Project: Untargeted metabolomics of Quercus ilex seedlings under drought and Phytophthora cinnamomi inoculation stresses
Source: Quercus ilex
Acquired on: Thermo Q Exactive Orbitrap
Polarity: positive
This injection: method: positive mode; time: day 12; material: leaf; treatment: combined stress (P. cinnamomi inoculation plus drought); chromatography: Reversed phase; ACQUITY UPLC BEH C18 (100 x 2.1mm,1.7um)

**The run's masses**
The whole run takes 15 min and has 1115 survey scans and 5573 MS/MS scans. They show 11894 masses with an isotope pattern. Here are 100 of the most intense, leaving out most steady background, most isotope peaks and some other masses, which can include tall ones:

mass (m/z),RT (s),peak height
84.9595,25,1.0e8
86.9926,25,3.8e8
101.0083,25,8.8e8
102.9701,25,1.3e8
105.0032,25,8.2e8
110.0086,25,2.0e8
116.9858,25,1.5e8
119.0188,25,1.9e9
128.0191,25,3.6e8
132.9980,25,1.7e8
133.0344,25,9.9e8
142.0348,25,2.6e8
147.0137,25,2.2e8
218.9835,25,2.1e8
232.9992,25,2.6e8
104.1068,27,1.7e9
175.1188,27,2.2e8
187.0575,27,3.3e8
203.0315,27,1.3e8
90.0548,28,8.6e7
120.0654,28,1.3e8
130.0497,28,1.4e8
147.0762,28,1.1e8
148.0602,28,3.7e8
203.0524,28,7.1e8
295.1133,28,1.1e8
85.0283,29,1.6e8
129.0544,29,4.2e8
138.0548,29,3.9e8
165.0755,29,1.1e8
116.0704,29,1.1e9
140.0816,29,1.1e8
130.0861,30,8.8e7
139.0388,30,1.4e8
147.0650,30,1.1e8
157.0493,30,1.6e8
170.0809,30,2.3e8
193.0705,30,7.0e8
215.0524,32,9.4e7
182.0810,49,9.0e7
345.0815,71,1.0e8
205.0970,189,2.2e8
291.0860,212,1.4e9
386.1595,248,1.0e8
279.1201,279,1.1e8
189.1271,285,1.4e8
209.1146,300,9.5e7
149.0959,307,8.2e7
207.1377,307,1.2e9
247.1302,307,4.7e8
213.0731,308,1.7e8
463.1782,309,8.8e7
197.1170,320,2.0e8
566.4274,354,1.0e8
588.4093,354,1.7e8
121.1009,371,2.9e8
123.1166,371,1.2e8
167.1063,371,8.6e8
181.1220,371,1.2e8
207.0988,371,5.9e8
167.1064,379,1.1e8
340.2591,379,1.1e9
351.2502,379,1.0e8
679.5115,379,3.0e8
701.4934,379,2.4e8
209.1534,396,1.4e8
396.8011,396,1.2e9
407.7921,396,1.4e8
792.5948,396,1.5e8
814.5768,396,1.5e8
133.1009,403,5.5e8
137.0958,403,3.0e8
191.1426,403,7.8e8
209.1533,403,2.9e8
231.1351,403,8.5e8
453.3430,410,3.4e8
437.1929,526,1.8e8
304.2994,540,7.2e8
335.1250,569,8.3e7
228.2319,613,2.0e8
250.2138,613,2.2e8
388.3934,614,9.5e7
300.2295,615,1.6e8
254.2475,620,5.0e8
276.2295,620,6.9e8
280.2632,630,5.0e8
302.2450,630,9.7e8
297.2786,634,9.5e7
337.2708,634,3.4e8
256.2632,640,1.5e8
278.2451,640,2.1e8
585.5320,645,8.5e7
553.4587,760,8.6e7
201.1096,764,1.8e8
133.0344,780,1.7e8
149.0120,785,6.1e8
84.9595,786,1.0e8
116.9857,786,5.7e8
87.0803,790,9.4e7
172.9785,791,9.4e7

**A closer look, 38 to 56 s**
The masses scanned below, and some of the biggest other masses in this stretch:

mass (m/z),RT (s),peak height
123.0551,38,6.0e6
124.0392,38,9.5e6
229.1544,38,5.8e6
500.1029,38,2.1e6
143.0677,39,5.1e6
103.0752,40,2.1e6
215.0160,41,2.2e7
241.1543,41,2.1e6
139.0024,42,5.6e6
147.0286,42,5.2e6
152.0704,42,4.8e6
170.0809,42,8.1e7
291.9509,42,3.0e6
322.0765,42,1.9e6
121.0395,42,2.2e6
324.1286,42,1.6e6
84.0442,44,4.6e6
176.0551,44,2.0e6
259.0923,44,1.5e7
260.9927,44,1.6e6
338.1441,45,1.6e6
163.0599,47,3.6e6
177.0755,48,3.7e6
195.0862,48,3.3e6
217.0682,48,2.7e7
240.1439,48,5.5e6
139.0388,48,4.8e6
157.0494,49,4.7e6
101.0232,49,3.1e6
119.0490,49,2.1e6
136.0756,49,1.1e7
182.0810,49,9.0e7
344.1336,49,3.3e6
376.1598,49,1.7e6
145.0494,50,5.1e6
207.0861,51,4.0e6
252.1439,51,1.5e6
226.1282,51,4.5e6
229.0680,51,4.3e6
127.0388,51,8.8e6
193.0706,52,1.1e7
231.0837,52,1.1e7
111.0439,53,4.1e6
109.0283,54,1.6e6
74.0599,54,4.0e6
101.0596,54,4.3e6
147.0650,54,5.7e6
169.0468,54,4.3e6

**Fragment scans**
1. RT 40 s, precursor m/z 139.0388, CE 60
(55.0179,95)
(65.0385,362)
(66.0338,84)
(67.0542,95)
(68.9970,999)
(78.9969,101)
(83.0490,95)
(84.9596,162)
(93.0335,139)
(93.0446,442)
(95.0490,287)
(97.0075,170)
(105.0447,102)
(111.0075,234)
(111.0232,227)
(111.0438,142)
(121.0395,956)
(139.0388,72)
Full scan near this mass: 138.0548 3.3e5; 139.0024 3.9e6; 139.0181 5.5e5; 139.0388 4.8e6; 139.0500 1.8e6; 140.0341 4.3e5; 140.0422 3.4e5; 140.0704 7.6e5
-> The ion is C7H7O3+. May be an in-source fragment.
Peak formulas, by exact mass:
- 139.0388 C7H7O3+ (precursor)
- 111.0438 C6H7O2+ (loss of CO)
- 111.0075 C5H3O3+ (loss of C2H4)
- 95.0490 C6H7O+ (loss of CO2)
- 93.0335 C6H5O+ (loss of CH2O2)
- 83.0490 C5H7O+ (loss of C2O2)
- 68.9970 C3HO2+ (loss of C4H6O)
- 67.0542 C5H7+ (loss of C2O3)
- 65.0385 C5H5+ (loss of C2H2O3)
- 55.0179 C3H3O+ (loss of C4H4O2)

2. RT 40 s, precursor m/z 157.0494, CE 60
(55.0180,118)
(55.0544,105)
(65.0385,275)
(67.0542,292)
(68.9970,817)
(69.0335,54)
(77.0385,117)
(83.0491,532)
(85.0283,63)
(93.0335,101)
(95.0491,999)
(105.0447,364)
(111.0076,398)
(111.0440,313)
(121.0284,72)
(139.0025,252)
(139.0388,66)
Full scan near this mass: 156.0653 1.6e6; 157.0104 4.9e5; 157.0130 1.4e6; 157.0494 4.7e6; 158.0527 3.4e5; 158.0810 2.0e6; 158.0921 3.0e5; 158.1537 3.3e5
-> The ion is C7H9O4+. May be an in-source fragment.
Peak formulas, by exact mass:
- 139.0388 C7H7O3+ (loss of H2O)
- 121.0284 C7H5O2+ (loss of 2 H2O)
- 111.0440 C6H7O2+ (loss of CH2O2)
- 111.0076 C5H3O3+ (loss of C2H6O)
- 95.0491 C6H7O+ (loss of CH2O3)
- 93.0335 C6H5O+ (loss of CH2O2 + H2O)
- 85.0283 C4H5O2+ (loss of C3H4O2)
- 83.0491 C5H7O+ (loss of C2H2O3)
- 77.0385 C6H5+ (loss of CH4O4)
- 69.0335 C4H5O+ (loss of C3H4O3)
- 68.9970 C3HO2+ (loss of C4H8O2)
- 67.0542 C5H7+ (loss of C2H2O4)
- 65.0385 C5H5+ (loss of C2H4O4)
- 55.0544 C4H7+
- 55.0180 C3H3O+

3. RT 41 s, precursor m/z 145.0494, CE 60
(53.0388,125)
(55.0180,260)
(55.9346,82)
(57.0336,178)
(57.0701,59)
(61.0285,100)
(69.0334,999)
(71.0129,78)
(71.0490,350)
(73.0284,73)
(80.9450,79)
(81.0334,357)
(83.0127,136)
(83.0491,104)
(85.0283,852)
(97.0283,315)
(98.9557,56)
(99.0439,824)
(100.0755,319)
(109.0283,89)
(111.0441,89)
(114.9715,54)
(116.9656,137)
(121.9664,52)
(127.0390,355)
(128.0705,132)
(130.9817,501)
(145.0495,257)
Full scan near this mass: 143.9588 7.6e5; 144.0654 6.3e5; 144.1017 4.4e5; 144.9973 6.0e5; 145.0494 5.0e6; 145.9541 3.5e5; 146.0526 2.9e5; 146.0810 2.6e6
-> The ion is C6H9O4+. May be an in-source fragment.
Peak formulas, by exact mass:
- 145.0495 C6H9O4+ (precursor)
- 127.0390 C6H7O3+ (loss of H2O)
- 109.0283 C6H5O2+ (loss of 2 H2O)
- 99.0439 C5H7O2+ (loss of CH2O2)
- 97.0283 C5H5O2+ (loss of CH4O2)
- 85.0283 C4H5O2+ (loss of C2H4O2)
- 83.0491 C5H7O+ (loss of CH2O3)
- 83.0127 C4H3O2+ (loss of C2H6O2)
- 81.0334 C5H5O+ (loss of CH2O2 + H2O)
- 73.0284 C3H5O2+ (loss of C3H4O2)
- 71.0490 C4H7O+ (loss of C2H2O3)
- 71.0129 C3H3O2+ (loss of C3H6O2)
- 69.0334 C4H5O+ (loss of C2H4O3)
- 61.0285 C2H5O2+ (loss of C4H4O2)
- 57.0701 C4H9+ (loss of C2O4)
- 57.0336 C3H5O+ (loss of C3H4O3)
- 55.0180 C3H3O+ (loss of C3H6O3)
- 53.0388 C4H5+ (loss of C2H4O4)

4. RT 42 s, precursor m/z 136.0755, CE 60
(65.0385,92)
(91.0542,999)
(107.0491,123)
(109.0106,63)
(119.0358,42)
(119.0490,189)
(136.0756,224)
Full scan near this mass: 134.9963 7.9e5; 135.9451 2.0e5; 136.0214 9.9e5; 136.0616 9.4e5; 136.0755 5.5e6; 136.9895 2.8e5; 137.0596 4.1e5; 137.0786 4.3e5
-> The ion is C8H10NO+. Class: Phenols. May be an in-source fragment.
Peak formulas, by exact mass:
- 136.0756 C8H10NO+ (precursor)
- 119.0490 C8H7O+ (loss of NH3)
- 107.0491 C7H7O+ (loss of CH3N)
- 91.0542 C7H7+ (loss of CH3NO)
- 65.0385 C5H5+ (loss of C3H5NO)

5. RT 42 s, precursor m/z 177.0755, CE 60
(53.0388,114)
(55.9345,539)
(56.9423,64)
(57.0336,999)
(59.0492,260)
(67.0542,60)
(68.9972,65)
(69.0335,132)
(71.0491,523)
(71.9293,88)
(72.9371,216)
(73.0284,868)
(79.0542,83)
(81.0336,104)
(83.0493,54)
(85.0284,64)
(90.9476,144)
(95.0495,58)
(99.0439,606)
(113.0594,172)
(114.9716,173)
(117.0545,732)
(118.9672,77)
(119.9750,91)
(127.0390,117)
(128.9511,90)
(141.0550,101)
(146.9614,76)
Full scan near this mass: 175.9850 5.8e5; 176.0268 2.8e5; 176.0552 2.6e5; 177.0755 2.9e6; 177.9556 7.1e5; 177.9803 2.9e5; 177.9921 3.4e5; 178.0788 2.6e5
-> Likely formula C7H12O5 ([M+H]+, ion C7H13O5+).
Peak formulas, by exact mass:
- 141.0550 C7H9O3+ (loss of 2 H2O)
- 127.0390 C6H7O3+
- 117.0545 C5H9O3+ (loss of C2H4O2)
- 113.0594 C6H9O2+ (loss of CH2O2 + H2O)
- 99.0439 C5H7O2+ (loss of C2H6O3)
- 95.0495 C6H7O+
- 85.0284 C4H5O2+ (loss of C3H8O3)
- 83.0493 C5H7O+ (loss of C2H6O4)
- 81.0336 C5H5O+
- 79.0542 C6H7+
- 73.0284 C3H5O2+
- 71.0491 C4H7O+
- 69.0335 C4H5O+
- 68.9972 C3HO2+
- 67.0542 C5H7+
- 59.0492 C3H7O+
- 57.0336 C3H5O+
- 53.0388 C4H5+

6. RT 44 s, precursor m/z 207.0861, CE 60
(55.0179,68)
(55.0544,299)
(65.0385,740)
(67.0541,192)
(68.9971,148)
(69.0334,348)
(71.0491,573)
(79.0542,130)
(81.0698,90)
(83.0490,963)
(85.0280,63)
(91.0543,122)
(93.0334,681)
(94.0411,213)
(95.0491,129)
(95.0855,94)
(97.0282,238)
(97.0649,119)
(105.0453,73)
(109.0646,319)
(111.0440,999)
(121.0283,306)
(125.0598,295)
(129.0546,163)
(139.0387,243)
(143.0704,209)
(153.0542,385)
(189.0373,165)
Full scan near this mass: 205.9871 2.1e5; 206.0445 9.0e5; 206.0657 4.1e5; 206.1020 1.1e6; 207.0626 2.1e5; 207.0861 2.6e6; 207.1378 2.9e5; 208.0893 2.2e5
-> Likely formula C8H14O6 ([M+H]+, ion C8H15O6+).
Peak formulas, by exact mass:
- 153.0542 C8H9O3+ (loss of 3 H2O)
- 143.0704 C7H11O3+ (loss of CH2O2 + H2O)
- 139.0387 C7H7O3+
- 129.0546 C6H9O3+ (loss of C2H6O3)
- 125.0598 C7H9O2+
- 121.0283 C7H5O2+
- 111.0440 C6H7O2+
- 109.0646 C7H9O+
- 97.0649 C6H9O+
- 97.0282 C5H5O2+
- 95.0855 C7H11+
- 95.0491 C6H7O+
- 94.0411 C6H6O+•
- 93.0334 C6H5O+
- 91.0543 C7H7+
- 85.0280 C4H5O2+
- 83.0490 C5H7O+
- 81.0698 C6H9+
- 79.0542 C6H7+
- 71.0491 C4H7O+
- 69.0334 C4H5O+
- 68.9971 C3HO2+
- 67.0541 C5H7+
- 65.0385 C5H5+
- 55.0544 C4H7+
- 55.0179 C3H3O+
Candidates for C8H14O6 [M+H]+, with the chance of each:
- COC(=O)C1(O)CC(O)C(O)C(O)C1: 40%
- 1,3,4-trihydroxy-5-methoxycyclohexane-1-carboxylic acid, COC1CC(O)(C(=O)O)CC(O)C1O: 11%
- something else: 49%

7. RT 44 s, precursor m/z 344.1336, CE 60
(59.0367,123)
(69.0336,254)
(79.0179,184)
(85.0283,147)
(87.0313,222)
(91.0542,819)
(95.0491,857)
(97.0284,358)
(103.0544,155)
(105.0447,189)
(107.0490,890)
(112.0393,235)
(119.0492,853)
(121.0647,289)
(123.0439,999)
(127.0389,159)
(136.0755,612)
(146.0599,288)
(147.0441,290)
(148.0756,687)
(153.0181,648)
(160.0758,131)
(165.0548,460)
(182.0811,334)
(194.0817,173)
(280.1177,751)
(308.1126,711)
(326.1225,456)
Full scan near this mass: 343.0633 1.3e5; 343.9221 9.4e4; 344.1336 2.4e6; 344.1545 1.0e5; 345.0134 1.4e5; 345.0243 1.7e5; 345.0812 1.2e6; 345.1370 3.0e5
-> Likely N-Fructosyl tyrosine, O=C(O)C(Cc1ccc(O)cc1)NCC1(O)OC(CO)C(O)C1O or a close isomer (C15H21NO8, [M+H]+). Class: Carboxylic acids and derivatives.
Peak formulas, by exact mass:
- 326.1225 C15H20NO7+ (loss of H2O)
- 308.1126 C15H18NO6+ (loss of 2 H2O)
- 280.1177 C14H18NO5+ (loss of CH2O2 + H2O)
- 194.0817 C10H12NO3+
- 182.0811 C9H12NO3+
- 165.0548 C9H9O3+
- 160.0758 C10H10NO+
- 153.0181 C7H5O4+
- 148.0756 C9H10NO+
- 147.0441 C9H7O2+
- 146.0599 C9H8NO+
- 136.0755 C8H10NO+
- 127.0389 C6H7O3+
- 123.0439 C7H7O2+
- 121.0647 C8H9O+
- 119.0492 C8H7O+
- 112.0393 C5H6NO2+
- 107.0490 C7H7O+
- 103.0544 C8H7+
- 97.0284 C5H5O2+
- 95.0491 C6H7O+
- 91.0542 C7H7+
- 85.0283 C4H5O2+
- 79.0179 C5H3O+
- 69.0336 C4H5O+
Candidates for C15H21NO8 [M+H]+, with the chance of each:
- N-Fructosyl tyrosine, O=C(O)C(Cc1ccc(O)cc1)NCC1(O)OC(CO)C(O)C1O: 24%
- N-(1-deoxy-fructopyranos-1-yl)-tyrosine betaine, O=C(O)C(Cc1ccc(O)cc1)NCC1(O)OCC(O)C(O)C1O: 9%
- O=C(O)C(Cc1ccc(O)cc1)NC1(CO)OC(CO)C(O)C1O: 3%
- something else: 64%

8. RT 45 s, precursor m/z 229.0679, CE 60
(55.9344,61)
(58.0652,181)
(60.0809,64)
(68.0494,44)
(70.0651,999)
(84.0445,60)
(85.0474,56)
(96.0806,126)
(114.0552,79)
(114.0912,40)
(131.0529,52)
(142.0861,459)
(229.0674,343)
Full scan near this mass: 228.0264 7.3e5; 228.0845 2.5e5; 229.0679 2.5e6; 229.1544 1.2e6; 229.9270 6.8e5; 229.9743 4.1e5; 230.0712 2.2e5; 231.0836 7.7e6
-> Elutes with scan 6, and the two masses fit one molecule, C8H14O6, as [M+H]+ there and [M+Na]+ here. Without that clue: By mass alone: 84.0445 C4H6NO+, 70.0651 C4H8N+, 58.0652 C3H8N+. Formula: undetermined. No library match.

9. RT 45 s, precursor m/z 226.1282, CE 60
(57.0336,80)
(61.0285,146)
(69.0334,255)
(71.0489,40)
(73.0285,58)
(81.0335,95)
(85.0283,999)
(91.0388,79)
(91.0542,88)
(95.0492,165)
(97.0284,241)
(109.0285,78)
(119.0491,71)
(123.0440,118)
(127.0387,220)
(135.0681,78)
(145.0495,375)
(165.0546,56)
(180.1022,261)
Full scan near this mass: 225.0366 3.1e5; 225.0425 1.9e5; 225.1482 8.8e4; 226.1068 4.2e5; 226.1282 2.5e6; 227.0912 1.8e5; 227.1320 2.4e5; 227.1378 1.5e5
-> Likely formula C8H16O6 ([M+NH4]+, ion C8H20NO6+).
Peak formulas, by exact mass:
- 145.0495 C6H9O4+
- 127.0387 C6H7O3+
- 123.0440 C7H7O2+
- 119.0491 C8H7O+
- 109.0285 C6H5O2+
- 97.0284 C5H5O2+
- 95.0492 C6H7O+
- 91.0542 C7H7+
- 91.0388 C3H7O3+
- 85.0283 C4H5O2+
- 81.0335 C5H5O+
- 73.0285 C3H5O2+
- 71.0489 C4H7O+
- 69.0334 C4H5O+
- 61.0285 C2H5O2+
- 57.0336 C3H5O+
Candidates for C8H16O6 [M+NH4]+, with the chance of each:
- Eleutheroside C, CCOC1OC(CO)C(O)C(O)C1O: 44%
- 5-ethoxy-2-(hydroxymethyl)oxane-3,4,5-triol, CCOC1(O)COC(CO)C(O)C1O: 5%
- something else: 51%

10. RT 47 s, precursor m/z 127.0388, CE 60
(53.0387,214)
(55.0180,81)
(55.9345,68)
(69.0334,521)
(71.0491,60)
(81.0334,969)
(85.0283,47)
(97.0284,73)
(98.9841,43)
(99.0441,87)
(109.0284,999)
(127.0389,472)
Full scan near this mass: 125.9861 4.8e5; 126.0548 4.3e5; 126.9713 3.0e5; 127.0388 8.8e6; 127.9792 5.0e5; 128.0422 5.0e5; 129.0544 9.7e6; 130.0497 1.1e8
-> The ion is C6H7O3+. May be an in-source fragment.
Peak formulas, by exact mass:
- 127.0389 C6H7O3+ (precursor)
- 109.0284 C6H5O2+ (loss of H2O)
- 99.0441 C5H7O2+ (loss of CO)
- 97.0284 C5H5O2+ (loss of CH2O)
- 85.0283 C4H5O2+ (loss of C2H2O)
- 81.0334 C5H5O+ (loss of CH2O2)
- 71.0491 C4H7O+ (loss of C2O2)
- 69.0334 C4H5O+ (loss of C2H2O2)
- 55.0180 C3H3O+ (loss of C3H4O2)
- 53.0387 C4H5+ (loss of C2H2O3)

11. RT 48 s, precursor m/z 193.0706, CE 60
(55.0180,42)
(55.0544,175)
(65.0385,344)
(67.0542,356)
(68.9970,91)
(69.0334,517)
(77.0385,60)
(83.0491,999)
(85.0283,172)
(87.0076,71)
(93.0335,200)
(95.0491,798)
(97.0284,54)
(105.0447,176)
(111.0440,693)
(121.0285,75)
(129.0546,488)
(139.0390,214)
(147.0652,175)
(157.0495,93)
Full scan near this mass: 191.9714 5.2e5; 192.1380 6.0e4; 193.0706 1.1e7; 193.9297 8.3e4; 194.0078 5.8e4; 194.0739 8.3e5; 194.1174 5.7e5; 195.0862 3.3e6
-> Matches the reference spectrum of Quinic acid. Formula C7H12O6, ion [M+H]+, structure C1(O)CC(O)(C(=O)O)CC(O)C1O. Belongs to Organic oxygen compounds > Organooxygen compounds.
Peak formulas, by exact mass:
- 157.0495 C7H9O4+ (loss of 2 H2O)
- 147.0652 C6H11O4+ (loss of CH2O2)
- 139.0390 C7H7O3+ (loss of 3 H2O)
- 129.0546 C6H9O3+ (loss of CH2O2 + H2O)
- 121.0285 C7H5O2+
- 111.0440 C6H7O2+
- 97.0284 C5H5O2+
- 95.0491 C6H7O+
- 93.0335 C6H5O+
- 87.0076 C3H3O3+
- 85.0283 C4H5O2+
- 83.0491 C5H7O+
- 69.0334 C4H5O+
- 68.9970 C3HO2+
- 67.0542 C5H7+
- 65.0385 C5H5+
- 55.0544 C4H7+

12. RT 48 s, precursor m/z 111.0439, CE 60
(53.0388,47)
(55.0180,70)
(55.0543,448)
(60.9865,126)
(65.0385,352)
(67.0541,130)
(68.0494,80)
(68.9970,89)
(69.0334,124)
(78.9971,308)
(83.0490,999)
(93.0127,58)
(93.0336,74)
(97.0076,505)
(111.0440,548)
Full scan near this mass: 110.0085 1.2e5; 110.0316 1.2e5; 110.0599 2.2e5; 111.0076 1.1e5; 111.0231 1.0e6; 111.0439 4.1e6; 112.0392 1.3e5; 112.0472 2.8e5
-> The ion is C6H7O2+. May be an in-source fragment.
Peak formulas, by exact mass:
- 111.0440 C6H7O2+ (precursor)
- 93.0336 C6H5O+ (loss of H2O)
- 83.0490 C5H7O+ (loss of CO)
- 69.0334 C4H5O+ (loss of C2H2O)
- 68.9970 C3HO2+ (loss of C3H6)
- 67.0541 C5H7+ (loss of CO2)
- 65.0385 C5H5+ (loss of CH2O2)
- 55.0543 C4H7+ (loss of C2O2)
- 55.0180 C3H3O+ (loss of C3H4O)
- 53.0388 C4H5+ (loss of C2H2O2)

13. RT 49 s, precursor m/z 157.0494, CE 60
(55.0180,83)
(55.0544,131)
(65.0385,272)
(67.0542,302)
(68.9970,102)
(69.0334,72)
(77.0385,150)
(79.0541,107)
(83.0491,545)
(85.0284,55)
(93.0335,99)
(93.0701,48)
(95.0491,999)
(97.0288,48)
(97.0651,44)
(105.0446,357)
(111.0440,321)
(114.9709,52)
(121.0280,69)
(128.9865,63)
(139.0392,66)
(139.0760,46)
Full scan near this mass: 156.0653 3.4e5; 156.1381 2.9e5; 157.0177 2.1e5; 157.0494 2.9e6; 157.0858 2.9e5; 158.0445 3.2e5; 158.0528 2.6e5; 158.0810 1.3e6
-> The ion is C7H9O4+. May be an in-source fragment.
Peak formulas, by exact mass:
- 139.0392 C7H7O3+ (loss of H2O)
- 121.0280 C7H5O2+ (loss of 2 H2O)
- 111.0440 C6H7O2+ (loss of CH2O2)
- 97.0288 C5H5O2+ (loss of C2H4O2)
- 95.0491 C6H7O+ (loss of CH2O3)
- 93.0335 C6H5O+ (loss of CH2O2 + H2O)
- 85.0284 C4H5O2+ (loss of C3H4O2)
- 83.0491 C5H7O+ (loss of C2H2O3)
- 79.0541 C6H7+ (loss of CH2O4)
- 77.0385 C6H5+ (loss of CH4O4)
- 69.0334 C4H5O+ (loss of C3H4O3)
- 68.9970 C3HO2+ (loss of C4H8O2)
- 67.0542 C5H7+ (loss of C2H2O4)
- 65.0385 C5H5+ (loss of C2H4O4)
- 55.0544 C4H7+
- 55.0180 C3H3O+

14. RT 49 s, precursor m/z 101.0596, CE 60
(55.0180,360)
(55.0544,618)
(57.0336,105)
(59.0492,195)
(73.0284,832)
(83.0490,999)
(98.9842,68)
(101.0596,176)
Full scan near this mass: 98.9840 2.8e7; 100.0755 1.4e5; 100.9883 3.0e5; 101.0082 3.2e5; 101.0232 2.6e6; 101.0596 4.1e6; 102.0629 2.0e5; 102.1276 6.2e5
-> The ion is C5H9O2+.
Peak formulas, by exact mass:
- 101.0596 C5H9O2+ (precursor)
- 83.0490 C5H7O+ (loss of H2O)
- 73.0284 C3H5O2+ (loss of C2H4)
- 59.0492 C3H7O+ (loss of C2H2O)
- 57.0336 C3H5O+ (loss of C2H4O)
- 55.0544 C4H7+ (loss of CH2O2)
- 55.0180 C3H3O+ (loss of C2H6O)

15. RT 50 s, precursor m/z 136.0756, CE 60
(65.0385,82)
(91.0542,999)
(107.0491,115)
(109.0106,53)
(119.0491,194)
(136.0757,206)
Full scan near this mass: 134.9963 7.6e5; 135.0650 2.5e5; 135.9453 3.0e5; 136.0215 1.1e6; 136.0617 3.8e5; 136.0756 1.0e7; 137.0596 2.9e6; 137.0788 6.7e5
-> The ion is C8H10NO+.
Peak formulas, by exact mass:
- 136.0757 C8H10NO+ (precursor)
- 119.0491 C8H7O+ (loss of NH3)
- 107.0491 C7H7O+ (loss of CH3N)
- 91.0542 C7H7+ (loss of CH3NO)
- 65.0385 C5H5+ (loss of C3H5NO)

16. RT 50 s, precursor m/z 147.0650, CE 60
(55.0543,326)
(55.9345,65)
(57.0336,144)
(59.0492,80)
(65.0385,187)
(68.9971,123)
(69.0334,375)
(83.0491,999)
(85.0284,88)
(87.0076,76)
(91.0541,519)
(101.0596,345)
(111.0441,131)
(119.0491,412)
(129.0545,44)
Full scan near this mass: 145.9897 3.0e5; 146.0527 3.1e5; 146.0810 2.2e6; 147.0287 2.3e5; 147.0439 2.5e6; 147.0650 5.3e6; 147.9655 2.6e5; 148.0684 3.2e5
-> The ion is C6H11O4+. May be an in-source fragment.
Peak formulas, by exact mass:
- 129.0545 C6H9O3+ (loss of H2O)
- 111.0441 C6H7O2+ (loss of 2 H2O)
- 101.0596 C5H9O2+ (loss of CH2O2)
- 87.0076 C3H3O3+ (loss of C3H8O)
- 85.0284 C4H5O2+ (loss of C2H6O2)
- 83.0491 C5H7O+ (loss of CH2O2 + H2O)
- 69.0334 C4H5O+ (loss of C2H6O3)
- 68.9971 C3HO2+
- 65.0385 C5H5+
- 59.0492 C3H7O+ (loss of C3H4O3)
- 57.0336 C3H5O+ (loss of C3H6O3)
- 55.0543 C4H7+ (loss of C2H4O4)

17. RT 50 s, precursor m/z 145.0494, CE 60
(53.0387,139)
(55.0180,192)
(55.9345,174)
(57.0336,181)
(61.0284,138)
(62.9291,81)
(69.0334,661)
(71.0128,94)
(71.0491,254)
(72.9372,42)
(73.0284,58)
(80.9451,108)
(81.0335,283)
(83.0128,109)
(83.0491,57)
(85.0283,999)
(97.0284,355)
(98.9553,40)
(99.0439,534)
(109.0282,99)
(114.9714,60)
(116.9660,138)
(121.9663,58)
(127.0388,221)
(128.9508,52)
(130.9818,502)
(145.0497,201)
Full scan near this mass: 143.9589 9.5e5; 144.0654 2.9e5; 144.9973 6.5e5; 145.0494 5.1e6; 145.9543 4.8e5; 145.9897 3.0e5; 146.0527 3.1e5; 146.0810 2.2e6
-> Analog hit: 1,6-anhydro-b-glucose | OC1C2COC(O2)C(O)C1O | [M+H]+ | delta -18.0106 | -H2O. Ion formula C6H9O4+. The formula is firmer than the structure.
Peak formulas, by exact mass:
- 145.0497 C6H9O4+ (precursor)
- 127.0388 C6H7O3+ (loss of H2O)
- 109.0282 C6H5O2+ (loss of 2 H2O)
- 99.0439 C5H7O2+ (loss of CH2O2)
- 97.0284 C5H5O2+ (loss of CH4O2)
- 85.0283 C4H5O2+ (loss of C2H4O2)
- 83.0128 C4H3O2+ (loss of C2H6O2)
- 81.0335 C5H5O+ (loss of CH2O2 + H2O)
- 73.0284 C3H5O2+ (loss of C3H4O2)
- 71.0491 C4H7O+ (loss of C2H2O3)
- 69.0334 C4H5O+ (loss of C2H4O3)
- 61.0284 C2H5O2+ (loss of C4H4O2)
- 57.0336 C3H5O+ (loss of C3H4O3)
- 55.0180 C3H3O+ (loss of C3H6O3)
- 53.0387 C4H5+ (loss of C2H4O4)

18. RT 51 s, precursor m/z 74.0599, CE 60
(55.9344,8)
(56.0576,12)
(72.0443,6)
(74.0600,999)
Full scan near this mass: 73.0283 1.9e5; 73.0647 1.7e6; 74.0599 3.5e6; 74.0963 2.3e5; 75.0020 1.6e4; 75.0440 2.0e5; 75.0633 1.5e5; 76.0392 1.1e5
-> Tentative composition C3H8NO+.

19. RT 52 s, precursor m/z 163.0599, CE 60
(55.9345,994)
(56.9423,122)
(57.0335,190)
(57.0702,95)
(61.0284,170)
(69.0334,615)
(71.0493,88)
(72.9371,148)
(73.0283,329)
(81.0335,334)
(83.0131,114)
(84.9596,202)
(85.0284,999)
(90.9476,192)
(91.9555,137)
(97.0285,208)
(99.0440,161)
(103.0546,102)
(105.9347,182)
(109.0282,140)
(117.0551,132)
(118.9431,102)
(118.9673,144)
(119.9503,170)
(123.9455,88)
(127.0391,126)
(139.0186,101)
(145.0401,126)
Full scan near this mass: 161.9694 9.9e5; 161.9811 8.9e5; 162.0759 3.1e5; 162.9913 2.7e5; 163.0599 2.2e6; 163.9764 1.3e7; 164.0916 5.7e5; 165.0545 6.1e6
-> The ion is C6H11O5+.
Peak formulas, by exact mass:
- 127.0391 C6H7O3+ (loss of 2 H2O)
- 117.0551 C5H9O3+ (loss of CH2O2)
- 109.0282 C6H5O2+ (loss of 3 H2O)
- 99.0440 C5H7O2+ (loss of CH2O2 + H2O)
- 97.0285 C5H5O2+
- 85.0284 C4H5O2+ (loss of C2H6O3)
- 83.0131 C4H3O2+
- 81.0335 C5H5O+
- 73.0283 C3H5O2+ (loss of C3H6O3)
- 71.0493 C4H7O+ (loss of C2H4O4)
- 69.0334 C4H5O+ (loss of C2H6O4)
- 61.0284 C2H5O2+
- 57.0702 C4H9+
- 57.0335 C3H5O+

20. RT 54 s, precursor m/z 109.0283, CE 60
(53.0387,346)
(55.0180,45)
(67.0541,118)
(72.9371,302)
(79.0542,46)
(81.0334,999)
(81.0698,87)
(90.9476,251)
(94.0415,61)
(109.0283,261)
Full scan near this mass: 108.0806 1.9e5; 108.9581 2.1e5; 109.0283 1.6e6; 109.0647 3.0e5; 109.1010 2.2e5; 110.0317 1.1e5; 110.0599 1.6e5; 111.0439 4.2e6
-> The ion is C6H5O2+.
Peak formulas, by exact mass:
- 109.0283 C6H5O2+ (precursor)
- 81.0334 C5H5O+ (loss of CO)
- 55.0180 C3H3O+ (loss of C3H2O)
- 53.0387 C4H5+ (loss of C2O2)
Candidates, with the chance of each:
- 5-Hydroxymethyl-2-furancarboxaldehyde, O=Cc1ccc(CO)o1 as [M+H-H2O]+: 9%
- pyrylium-3-carbaldehyde, O=Cc1ccc[o+]c1 as [M]+: 4%
- 1,4-benzoquinone, O=C1C=CC(=O)C=C1 as [M+H]+: 4%
- 4-oxohexa-2,5-dienoic acid, C=CC(=O)C=CC(=O)O as [M+H-H2O]+: 4%
- something else: 79%

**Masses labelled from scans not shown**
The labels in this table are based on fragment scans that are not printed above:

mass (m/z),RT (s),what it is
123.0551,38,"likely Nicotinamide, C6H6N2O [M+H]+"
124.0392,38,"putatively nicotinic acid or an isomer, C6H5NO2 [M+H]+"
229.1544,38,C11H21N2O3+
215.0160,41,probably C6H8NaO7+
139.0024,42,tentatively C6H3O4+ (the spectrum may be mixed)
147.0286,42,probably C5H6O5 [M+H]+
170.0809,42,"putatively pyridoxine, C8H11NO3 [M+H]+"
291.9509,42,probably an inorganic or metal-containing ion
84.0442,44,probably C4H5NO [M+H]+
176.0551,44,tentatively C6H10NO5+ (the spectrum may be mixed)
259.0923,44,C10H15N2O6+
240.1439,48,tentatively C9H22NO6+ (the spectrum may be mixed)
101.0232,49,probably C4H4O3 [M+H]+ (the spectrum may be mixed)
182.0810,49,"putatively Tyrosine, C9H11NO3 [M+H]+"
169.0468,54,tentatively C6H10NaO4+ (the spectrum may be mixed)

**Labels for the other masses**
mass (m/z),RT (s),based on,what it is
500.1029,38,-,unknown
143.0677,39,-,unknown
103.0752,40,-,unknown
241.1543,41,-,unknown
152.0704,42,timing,probably [M+H-H2O]+ of the molecule that gives 170.0809 (putatively pyridoxine)
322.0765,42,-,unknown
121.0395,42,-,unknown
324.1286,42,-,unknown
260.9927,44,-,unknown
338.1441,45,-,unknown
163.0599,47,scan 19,C6H11O5+
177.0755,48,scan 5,probably C7H12O5 [M+H]+
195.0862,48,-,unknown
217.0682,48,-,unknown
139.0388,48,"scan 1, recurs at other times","C7H7O3+ (perhaps background, or a peak's tail)"
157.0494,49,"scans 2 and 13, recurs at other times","C7H9O4+ (perhaps background, or a peak's tail)"
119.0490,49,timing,probably an in-source fragment of the molecule that gives 344.1336 (likely N-Fructosyl tyrosine or an isomer)
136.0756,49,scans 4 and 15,C8H10NO+
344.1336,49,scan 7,"likely N-Fructosyl tyrosine or an isomer, C15H21NO8 [M+H]+"
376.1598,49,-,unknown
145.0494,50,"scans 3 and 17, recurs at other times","C6H9O4+ (perhaps background, or a peak's tail)"
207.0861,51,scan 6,probably C8H14O6 [M+H]+
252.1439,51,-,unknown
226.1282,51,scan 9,probably C8H16O6 [M+NH4]+
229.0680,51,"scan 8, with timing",probably [M+Na]+ of the molecule that gives 207.0861 (C8H14O6)
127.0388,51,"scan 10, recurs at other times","C6H7O3+ (perhaps background, or a peak's tail)"
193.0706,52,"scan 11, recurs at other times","putatively Quinic acid, C7H12O6 [M+H]+ (perhaps background, or a peak's tail)"
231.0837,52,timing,probably [M+Na]+ of the molecule that gives 226.1282 (C8H16O6)
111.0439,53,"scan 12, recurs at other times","C6H7O2+ (perhaps background, or a peak's tail)"
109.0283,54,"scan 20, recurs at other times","C6H5O2+ (perhaps background, or a peak's tail)"
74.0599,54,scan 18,tentatively C3H8NO+
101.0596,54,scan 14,C5H9O2+
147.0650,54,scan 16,C6H11O4+

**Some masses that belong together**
- At 42 s, 2 masses probably come from one molecule, putatively pyridoxine (C8H11NO3): 170.0809 [M+H]+ and 152.0704 [M+H-H2O]+.
- At 49 s, 2 masses probably come from one molecule, likely N-Fructosyl tyrosine or an isomer (C15H21NO8): 344.1336 [M+H]+ and 119.0490 fragment.
- At 51 s, 2 masses probably come from one molecule, C8H14O6: 207.0861 [M+H]+ and 229.0680 [M+Na]+.
- At 51 s, 2 masses probably come from one molecule, C8H16O6: 226.1282 [M+NH4]+ and 231.0837 [M+Na]+.